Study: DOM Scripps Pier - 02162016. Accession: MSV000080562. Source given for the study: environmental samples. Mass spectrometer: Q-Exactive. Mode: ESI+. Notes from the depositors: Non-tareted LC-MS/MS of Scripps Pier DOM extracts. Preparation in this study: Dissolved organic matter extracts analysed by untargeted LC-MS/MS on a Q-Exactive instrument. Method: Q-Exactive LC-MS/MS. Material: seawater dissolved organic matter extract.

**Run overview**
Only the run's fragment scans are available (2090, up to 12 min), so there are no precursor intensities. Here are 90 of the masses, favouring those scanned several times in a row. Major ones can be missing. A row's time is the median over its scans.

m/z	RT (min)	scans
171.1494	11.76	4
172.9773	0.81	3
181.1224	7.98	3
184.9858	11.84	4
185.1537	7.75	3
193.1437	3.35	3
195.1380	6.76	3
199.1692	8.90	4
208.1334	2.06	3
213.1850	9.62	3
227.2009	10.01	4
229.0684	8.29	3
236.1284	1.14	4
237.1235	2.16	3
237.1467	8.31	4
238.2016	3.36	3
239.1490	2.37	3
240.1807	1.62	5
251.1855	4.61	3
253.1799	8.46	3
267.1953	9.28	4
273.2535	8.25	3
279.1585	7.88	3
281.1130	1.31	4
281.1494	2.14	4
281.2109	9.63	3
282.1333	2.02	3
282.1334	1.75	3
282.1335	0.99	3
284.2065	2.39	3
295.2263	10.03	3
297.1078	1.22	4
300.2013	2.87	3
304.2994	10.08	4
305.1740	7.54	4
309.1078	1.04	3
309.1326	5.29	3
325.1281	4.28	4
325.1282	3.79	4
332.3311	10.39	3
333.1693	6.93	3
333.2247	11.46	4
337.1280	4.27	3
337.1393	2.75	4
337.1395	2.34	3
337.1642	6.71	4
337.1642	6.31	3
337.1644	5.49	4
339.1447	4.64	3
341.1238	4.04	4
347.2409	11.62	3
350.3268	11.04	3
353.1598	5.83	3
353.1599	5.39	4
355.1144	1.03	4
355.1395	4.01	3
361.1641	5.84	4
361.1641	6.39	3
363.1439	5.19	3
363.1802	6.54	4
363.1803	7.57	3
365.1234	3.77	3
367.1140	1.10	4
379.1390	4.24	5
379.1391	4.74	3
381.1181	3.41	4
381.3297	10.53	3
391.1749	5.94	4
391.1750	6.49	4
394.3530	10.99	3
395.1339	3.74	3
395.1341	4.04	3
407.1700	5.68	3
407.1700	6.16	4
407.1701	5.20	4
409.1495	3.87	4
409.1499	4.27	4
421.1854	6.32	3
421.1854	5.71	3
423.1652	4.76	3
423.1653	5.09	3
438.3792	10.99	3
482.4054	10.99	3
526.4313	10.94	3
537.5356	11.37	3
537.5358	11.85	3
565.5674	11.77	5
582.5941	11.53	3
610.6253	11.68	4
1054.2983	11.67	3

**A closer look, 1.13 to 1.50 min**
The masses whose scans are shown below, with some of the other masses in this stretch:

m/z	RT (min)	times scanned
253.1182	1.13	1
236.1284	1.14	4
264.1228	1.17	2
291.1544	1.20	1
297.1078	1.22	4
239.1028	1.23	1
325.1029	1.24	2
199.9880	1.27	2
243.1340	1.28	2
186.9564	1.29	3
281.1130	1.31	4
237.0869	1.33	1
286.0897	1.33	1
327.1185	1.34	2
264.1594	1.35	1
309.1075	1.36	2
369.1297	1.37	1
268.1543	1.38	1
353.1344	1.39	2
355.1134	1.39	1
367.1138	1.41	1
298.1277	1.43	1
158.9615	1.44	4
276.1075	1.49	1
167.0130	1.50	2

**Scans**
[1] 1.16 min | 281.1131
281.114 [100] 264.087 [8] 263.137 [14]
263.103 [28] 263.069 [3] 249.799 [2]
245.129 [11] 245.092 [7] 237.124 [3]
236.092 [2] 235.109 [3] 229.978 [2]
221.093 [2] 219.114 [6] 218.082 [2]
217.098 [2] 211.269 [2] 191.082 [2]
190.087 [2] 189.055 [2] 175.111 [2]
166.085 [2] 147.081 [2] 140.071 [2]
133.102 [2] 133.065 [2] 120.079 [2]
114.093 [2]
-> Ion formula C13H17N2O5+; adduct and structure open.
Assigned peaks: 114.093: C6H12NO+; 133.065: C9H9O+; 133.102: C10H13+; 140.071: C7H10NO2+; 147.081: C10H11O+; 189.055: C11H9O3+; 190.087: C11H12NO2+; 191.082: C10H11N2O2+; 217.098: C12H13N2O2+; 218.082: C12H12NO3+; 219.114: C12H15N2O2+; 221.093: C11H13N2O3+; 236.092: C12H14NO4+; 237.124: C12H17N2O3+; 245.092: C13H13N2O3+; 263.103: C13H15N2O4+; 264.087: C13H14NO5+; 281.114: C13H17N2O5+ precursor

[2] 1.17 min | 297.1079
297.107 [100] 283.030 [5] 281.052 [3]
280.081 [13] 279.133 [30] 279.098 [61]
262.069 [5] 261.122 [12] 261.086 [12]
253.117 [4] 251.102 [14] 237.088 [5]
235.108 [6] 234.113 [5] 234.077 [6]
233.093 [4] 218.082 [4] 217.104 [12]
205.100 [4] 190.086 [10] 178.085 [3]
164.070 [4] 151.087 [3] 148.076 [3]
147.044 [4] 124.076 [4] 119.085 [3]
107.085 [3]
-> Ion formula C13H17N2O6+; adduct and structure open.
Assigned peaks: 107.085: C8H11+; 119.085: C9H11+; 124.076: C7H10NO+; 147.044: C9H7O2+; 148.076: C9H10NO+; 151.087: C8H11N2O+; 164.070: C9H10NO2+; 190.086: C11H12NO2+; 218.082: C12H12NO3+; 233.093: C12H13N2O3+; 234.077: C12H12NO4+; 235.108: C12H15N2O3+; 237.088: C11H13N2O4+; 251.102: C12H15N2O4+; 279.098: C13H15N2O5+; 280.081: C13H14NO6+; 297.107: C13H17N2O6+ precursor

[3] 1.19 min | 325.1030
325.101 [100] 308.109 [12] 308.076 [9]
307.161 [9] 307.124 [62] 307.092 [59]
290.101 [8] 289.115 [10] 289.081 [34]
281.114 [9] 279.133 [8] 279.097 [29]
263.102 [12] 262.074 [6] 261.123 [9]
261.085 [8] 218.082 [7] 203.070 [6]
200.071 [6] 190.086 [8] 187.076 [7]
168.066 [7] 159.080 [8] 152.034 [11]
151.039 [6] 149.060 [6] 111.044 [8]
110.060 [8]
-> Ion formula C14H17N2O7+; adduct and structure open.

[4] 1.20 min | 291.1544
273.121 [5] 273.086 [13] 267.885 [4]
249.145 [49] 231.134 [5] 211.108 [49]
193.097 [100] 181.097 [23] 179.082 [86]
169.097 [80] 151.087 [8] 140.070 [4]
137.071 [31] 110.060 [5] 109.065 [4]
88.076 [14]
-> C12H23N2O6+; most likely C12H22N2O6 as [M+H]+. No structure assigned.
Assigned peaks: 88.076: C4H10NO+; 109.065: C7H9O+; 110.060: C6H8NO+; 137.071: C7H9N2O+; 140.070: C7H10NO2+; 151.087: C8H11N2O+; 169.097: C8H13N2O2+; 179.082: C9H11N2O2+; 181.097: C9H13N2O2+; 193.097: C10H13N2O2+; 211.108: C10H15N2O3+; 231.134: C10H19N2O4+; 249.145: C10H21N2O5+

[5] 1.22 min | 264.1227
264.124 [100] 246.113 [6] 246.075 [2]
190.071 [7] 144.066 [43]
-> C14H18NO4+; most likely C14H17NO4 as [M+H]+. No structure assigned.
Possible structures for C14H17NO4 [M+H]+ (probability): 2-morpholin-4-yl-4-oxo-4-phenylbutanoic acid, O=C(CC(C(=O)O)N1CCOCC1)c1ccccc1, p=0.25; none of these, p=0.75
Assigned peaks: 144.066: C6H10NO3+; 246.113: C14H16NO3+; 264.124: C14H18NO4+ precursor

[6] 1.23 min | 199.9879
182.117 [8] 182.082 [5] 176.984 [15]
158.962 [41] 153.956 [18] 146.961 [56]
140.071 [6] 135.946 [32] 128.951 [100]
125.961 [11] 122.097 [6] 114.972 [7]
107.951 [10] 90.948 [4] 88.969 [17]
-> Reads as inorganic or metal-containing ion.

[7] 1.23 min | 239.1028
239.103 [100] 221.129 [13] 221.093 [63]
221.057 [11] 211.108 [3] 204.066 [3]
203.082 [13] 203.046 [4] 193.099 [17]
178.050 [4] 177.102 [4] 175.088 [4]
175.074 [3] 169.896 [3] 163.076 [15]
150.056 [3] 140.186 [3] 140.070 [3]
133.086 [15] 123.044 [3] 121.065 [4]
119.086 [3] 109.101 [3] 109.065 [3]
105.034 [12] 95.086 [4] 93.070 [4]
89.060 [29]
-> C11H15N2O4+; most likely C11H14N2O4 as [M+H]+. No structure assigned.
Possible structures for C11H14N2O4 [M+H]+ (probability): O=C(O)CCCc1cnc(CCC(=O)O)cn1 (in silico), p=0.15; 3-[5-(2-carboxyethyl)-6-methylpyrazin-2-yl]propanoic acid, Cc1nc(CCC(=O)O)cnc1CCC(=O)O, p=0.04; none of these, p=0.81
Assigned peaks: 89.060: C4H9O2+; 93.070: C7H9+; 95.086: C7H11+; 105.034: C7H5O+; 109.065: C7H9O+; 109.101: C8H13+; 119.086: C9H11+; 121.065: C8H9O+; 123.044: C7H7O2+; 140.070: C7H10NO2+; 150.056: C8H8NO2+; 163.076: C10H11O2+; 177.102: C10H13N2O+; 178.050: C9H8NO3+; 203.082: C11H11N2O2+; 204.066: C11H10NO3+; 211.108: C10H15N2O3+; 221.093: C11H13N2O3+; 239.103: C11H15N2O4+ precursor

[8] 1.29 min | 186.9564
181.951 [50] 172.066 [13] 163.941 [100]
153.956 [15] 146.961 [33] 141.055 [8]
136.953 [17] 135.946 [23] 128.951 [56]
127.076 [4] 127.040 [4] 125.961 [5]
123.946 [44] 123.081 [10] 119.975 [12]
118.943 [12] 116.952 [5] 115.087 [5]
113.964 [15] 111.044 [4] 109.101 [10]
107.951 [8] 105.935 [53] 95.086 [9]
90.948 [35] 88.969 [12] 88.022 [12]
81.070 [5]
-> Reads as inorganic or metal-containing ion.

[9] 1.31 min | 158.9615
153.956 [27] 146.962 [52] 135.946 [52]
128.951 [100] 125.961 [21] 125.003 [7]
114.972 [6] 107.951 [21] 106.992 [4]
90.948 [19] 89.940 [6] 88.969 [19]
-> Reads as salt cluster ion.

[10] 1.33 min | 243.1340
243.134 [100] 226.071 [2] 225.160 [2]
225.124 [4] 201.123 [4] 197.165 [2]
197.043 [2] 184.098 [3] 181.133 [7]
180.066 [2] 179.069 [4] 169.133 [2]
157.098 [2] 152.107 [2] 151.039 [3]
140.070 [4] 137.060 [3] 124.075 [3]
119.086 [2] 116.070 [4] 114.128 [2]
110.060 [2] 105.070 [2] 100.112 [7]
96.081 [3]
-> Best ion formula, uncertain: C11H19N2O4+.
Assigned peaks: 96.081: C6H10N+; 100.112: C6H14N+; 105.070: C8H9+; 110.060: C6H8NO+; 114.128: C7H16N+; 116.070: C5H10NO2+; 119.086: C9H11+; 124.075: C7H10NO+; 137.060: C8H9O2+; 140.070: C7H10NO2+; 151.039: C8H7O3+; 152.107: C9H14NO+; 180.066: C9H10NO3+; 181.133: C10H17N2O+; 184.098: C9H14NO3+; 201.123: C9H17N2O3+; 225.124: C11H17N2O3+; 243.134: C11H19N2O4+ precursor

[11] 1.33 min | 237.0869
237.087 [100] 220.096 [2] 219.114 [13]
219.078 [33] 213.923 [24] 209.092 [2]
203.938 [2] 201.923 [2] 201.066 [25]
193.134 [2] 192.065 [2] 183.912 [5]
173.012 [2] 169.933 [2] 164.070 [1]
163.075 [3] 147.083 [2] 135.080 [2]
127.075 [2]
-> Best ion formula, uncertain: C11H13N2O4+.
Assigned peaks: 127.075: C7H11O2+; 135.080: C9H11O+; 163.075: C10H11O2+; 164.070: C9H10NO2+; 192.065: C10H10NO3+; 201.066: C11H9N2O2+; 209.092: C10H13N2O3+; 219.078: C11H11N2O3+; 237.087: C11H13N2O4+ precursor

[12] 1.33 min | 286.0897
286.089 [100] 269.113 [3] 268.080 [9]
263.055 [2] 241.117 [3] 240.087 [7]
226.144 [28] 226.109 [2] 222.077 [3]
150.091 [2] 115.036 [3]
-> Best ion formula, uncertain: C10H17NNaO7+.

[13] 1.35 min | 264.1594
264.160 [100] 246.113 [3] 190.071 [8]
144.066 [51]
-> Ion formula C15H22NO3+; adduct and structure open.
Assigned peaks: 144.066: C6H10NO3+; 264.160: C15H22NO3+ precursor

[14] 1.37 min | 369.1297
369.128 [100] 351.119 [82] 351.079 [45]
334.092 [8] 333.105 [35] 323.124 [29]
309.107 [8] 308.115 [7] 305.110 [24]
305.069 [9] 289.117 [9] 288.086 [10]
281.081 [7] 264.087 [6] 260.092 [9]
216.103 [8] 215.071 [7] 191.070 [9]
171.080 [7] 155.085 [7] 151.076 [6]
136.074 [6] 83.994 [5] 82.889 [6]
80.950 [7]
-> Neutral losses: H2O to 351.119, CH2O2 to 323.124. Fragments with one fitting formula: 155.085 C12H11+, 151.076 C9H11O2+.

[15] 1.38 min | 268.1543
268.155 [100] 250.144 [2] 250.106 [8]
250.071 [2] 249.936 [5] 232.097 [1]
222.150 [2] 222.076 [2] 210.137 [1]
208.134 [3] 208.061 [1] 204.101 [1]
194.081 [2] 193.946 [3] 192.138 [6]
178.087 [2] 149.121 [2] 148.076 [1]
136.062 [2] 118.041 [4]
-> Best ion formula, uncertain: C14H22NO4+. A better scan would help confirm this.

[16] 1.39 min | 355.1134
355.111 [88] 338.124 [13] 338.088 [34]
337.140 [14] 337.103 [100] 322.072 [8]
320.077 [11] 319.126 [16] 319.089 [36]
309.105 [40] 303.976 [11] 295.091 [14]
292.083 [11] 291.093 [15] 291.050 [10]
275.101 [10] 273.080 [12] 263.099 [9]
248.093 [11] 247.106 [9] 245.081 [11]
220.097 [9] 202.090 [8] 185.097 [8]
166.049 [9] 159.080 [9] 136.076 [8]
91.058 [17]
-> Neutral losses: NH3 to 338.088, H2O to 337.103, H2O + NH3 to 320.077. Fragments with one fitting formula: 136.076 C8H10NO+.

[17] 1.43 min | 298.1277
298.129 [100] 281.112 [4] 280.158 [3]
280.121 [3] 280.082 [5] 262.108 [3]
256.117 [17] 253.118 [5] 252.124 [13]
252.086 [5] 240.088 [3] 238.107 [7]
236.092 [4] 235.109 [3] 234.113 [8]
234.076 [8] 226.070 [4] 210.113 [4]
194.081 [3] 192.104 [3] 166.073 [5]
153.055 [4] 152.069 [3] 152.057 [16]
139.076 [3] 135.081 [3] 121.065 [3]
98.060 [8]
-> Neutral losses: C2H2O to 256.117, C2H6O to 252.086, C2H4O2 to 238.107, CH2O2 + H2O to 234.113. Fragments with one fitting formula: 153.055 C8H9O3+, 135.081 C9H11O+.

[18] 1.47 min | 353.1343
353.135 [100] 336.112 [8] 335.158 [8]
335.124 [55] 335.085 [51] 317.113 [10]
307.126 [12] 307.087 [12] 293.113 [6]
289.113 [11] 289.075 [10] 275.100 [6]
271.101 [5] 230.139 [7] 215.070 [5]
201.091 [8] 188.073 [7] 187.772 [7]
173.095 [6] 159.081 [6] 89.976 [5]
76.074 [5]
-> Best ion formula, uncertain: C16H21N2O7+. A better scan would help confirm this.

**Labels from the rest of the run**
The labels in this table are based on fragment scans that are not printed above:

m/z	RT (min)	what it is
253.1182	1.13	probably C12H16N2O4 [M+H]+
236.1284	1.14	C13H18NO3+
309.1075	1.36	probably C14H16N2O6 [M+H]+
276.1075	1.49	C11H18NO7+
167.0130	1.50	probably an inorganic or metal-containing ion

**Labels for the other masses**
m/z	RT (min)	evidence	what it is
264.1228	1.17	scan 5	probably C14H17NO4 [M+H]+
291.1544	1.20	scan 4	probably C12H22N2O6 [M+H]+
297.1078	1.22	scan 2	C13H17N2O6+
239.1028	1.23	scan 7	probably C11H14N2O4 [M+H]+
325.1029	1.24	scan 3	probably C14H17N2O7+
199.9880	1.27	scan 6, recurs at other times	probably an inorganic or metal-containing ion (perhaps background, or a peak's tail)
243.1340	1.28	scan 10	tentatively C11H19N2O4+
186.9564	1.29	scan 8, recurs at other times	probably an inorganic or metal-containing ion (perhaps background, or a peak's tail)
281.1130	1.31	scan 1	C13H17N2O5+
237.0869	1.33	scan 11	tentatively C11H13N2O4+
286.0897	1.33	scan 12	tentatively C10H17NNaO7+
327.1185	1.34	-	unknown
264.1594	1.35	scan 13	C15H22NO3+
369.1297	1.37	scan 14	unknown
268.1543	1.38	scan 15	tentatively C14H22NO4+
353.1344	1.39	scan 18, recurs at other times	tentatively C16H21N2O7+ (perhaps background, or a peak's tail)
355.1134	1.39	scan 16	unknown
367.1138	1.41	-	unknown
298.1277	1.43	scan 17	unknown
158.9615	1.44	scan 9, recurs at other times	probably a salt cluster ion (perhaps background, or a peak's tail)